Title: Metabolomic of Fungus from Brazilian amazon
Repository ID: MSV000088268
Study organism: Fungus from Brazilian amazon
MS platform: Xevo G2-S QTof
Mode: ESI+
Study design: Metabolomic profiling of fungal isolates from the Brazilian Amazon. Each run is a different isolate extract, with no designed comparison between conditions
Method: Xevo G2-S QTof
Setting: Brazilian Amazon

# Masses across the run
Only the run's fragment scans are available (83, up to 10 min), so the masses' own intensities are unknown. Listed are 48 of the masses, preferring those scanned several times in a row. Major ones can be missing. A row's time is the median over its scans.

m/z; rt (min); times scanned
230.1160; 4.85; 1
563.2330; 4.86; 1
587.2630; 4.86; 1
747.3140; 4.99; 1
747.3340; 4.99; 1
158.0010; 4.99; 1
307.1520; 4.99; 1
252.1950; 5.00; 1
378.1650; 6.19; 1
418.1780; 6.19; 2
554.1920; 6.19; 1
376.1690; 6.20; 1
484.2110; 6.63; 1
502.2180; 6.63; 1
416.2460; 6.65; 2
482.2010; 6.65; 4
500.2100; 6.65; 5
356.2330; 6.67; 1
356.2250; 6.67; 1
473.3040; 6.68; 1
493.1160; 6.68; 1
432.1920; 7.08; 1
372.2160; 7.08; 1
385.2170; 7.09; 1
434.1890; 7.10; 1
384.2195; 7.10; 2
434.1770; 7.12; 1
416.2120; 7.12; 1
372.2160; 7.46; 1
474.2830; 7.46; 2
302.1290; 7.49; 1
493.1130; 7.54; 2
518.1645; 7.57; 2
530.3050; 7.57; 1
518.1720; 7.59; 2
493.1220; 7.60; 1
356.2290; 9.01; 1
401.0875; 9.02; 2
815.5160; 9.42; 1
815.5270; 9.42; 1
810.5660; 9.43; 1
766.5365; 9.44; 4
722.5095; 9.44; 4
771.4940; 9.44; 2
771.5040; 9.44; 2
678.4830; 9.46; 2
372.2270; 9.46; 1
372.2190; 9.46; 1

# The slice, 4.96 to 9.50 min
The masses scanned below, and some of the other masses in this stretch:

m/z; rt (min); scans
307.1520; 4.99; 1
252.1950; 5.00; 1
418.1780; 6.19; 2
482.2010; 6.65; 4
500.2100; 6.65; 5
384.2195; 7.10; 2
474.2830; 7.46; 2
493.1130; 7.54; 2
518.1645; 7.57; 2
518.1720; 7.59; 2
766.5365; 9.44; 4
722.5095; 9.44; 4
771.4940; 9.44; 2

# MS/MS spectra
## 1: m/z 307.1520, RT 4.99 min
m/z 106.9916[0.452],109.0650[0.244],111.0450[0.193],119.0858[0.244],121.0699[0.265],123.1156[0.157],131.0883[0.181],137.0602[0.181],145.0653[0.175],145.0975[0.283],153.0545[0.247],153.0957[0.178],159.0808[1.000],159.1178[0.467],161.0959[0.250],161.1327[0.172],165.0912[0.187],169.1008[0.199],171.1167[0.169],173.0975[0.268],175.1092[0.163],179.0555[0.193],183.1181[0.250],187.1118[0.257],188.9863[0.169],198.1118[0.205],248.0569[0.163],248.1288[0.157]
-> Tentative composition C17H23O5+.

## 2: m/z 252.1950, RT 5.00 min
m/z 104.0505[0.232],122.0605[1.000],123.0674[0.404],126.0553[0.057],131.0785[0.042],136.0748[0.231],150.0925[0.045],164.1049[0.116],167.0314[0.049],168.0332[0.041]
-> Tentative composition C15H26NO2+. Confidence 0.61.
Annotated peaks:
  122.0605 C7H8NO+
  123.0674 C7H9NO+•
  126.0553 C6H8NO2+
  136.0748 C8H10NO+

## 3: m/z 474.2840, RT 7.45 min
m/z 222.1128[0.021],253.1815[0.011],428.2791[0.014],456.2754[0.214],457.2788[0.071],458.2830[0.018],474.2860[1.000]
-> Tentative composition C27H40NO6+. Confidence 0.68.
Annotated peaks:
  222.1128 C12H16NO3+
  428.2791 C26H38NO4+
  456.2754 C27H38NO5+
  474.2860 C27H40NO6+ (precursor)

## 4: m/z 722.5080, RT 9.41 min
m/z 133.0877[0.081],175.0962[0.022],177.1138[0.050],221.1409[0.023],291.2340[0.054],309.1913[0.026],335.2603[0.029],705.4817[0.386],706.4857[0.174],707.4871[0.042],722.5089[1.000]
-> Tentative composition C37H72NO12+.

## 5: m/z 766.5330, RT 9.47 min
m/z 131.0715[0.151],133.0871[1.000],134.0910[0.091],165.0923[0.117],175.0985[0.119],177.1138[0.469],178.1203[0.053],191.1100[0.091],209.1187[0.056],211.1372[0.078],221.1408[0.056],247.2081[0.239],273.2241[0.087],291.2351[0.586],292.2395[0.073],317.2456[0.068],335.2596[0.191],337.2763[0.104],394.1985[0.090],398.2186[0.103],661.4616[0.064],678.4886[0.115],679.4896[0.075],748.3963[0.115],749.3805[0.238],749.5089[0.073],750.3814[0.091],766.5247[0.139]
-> Ion formula C39H76NO13+; adduct and structure open.

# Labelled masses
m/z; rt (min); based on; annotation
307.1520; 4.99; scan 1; tentatively C17H23O5+
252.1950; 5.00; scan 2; tentatively C15H26NO2+
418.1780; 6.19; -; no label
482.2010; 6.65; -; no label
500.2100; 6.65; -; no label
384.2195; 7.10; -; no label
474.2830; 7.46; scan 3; tentatively C27H40NO6+
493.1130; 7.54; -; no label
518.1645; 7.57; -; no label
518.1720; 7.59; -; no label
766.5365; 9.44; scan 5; probably C39H76NO13+
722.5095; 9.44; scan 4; tentatively C37H72NO12+
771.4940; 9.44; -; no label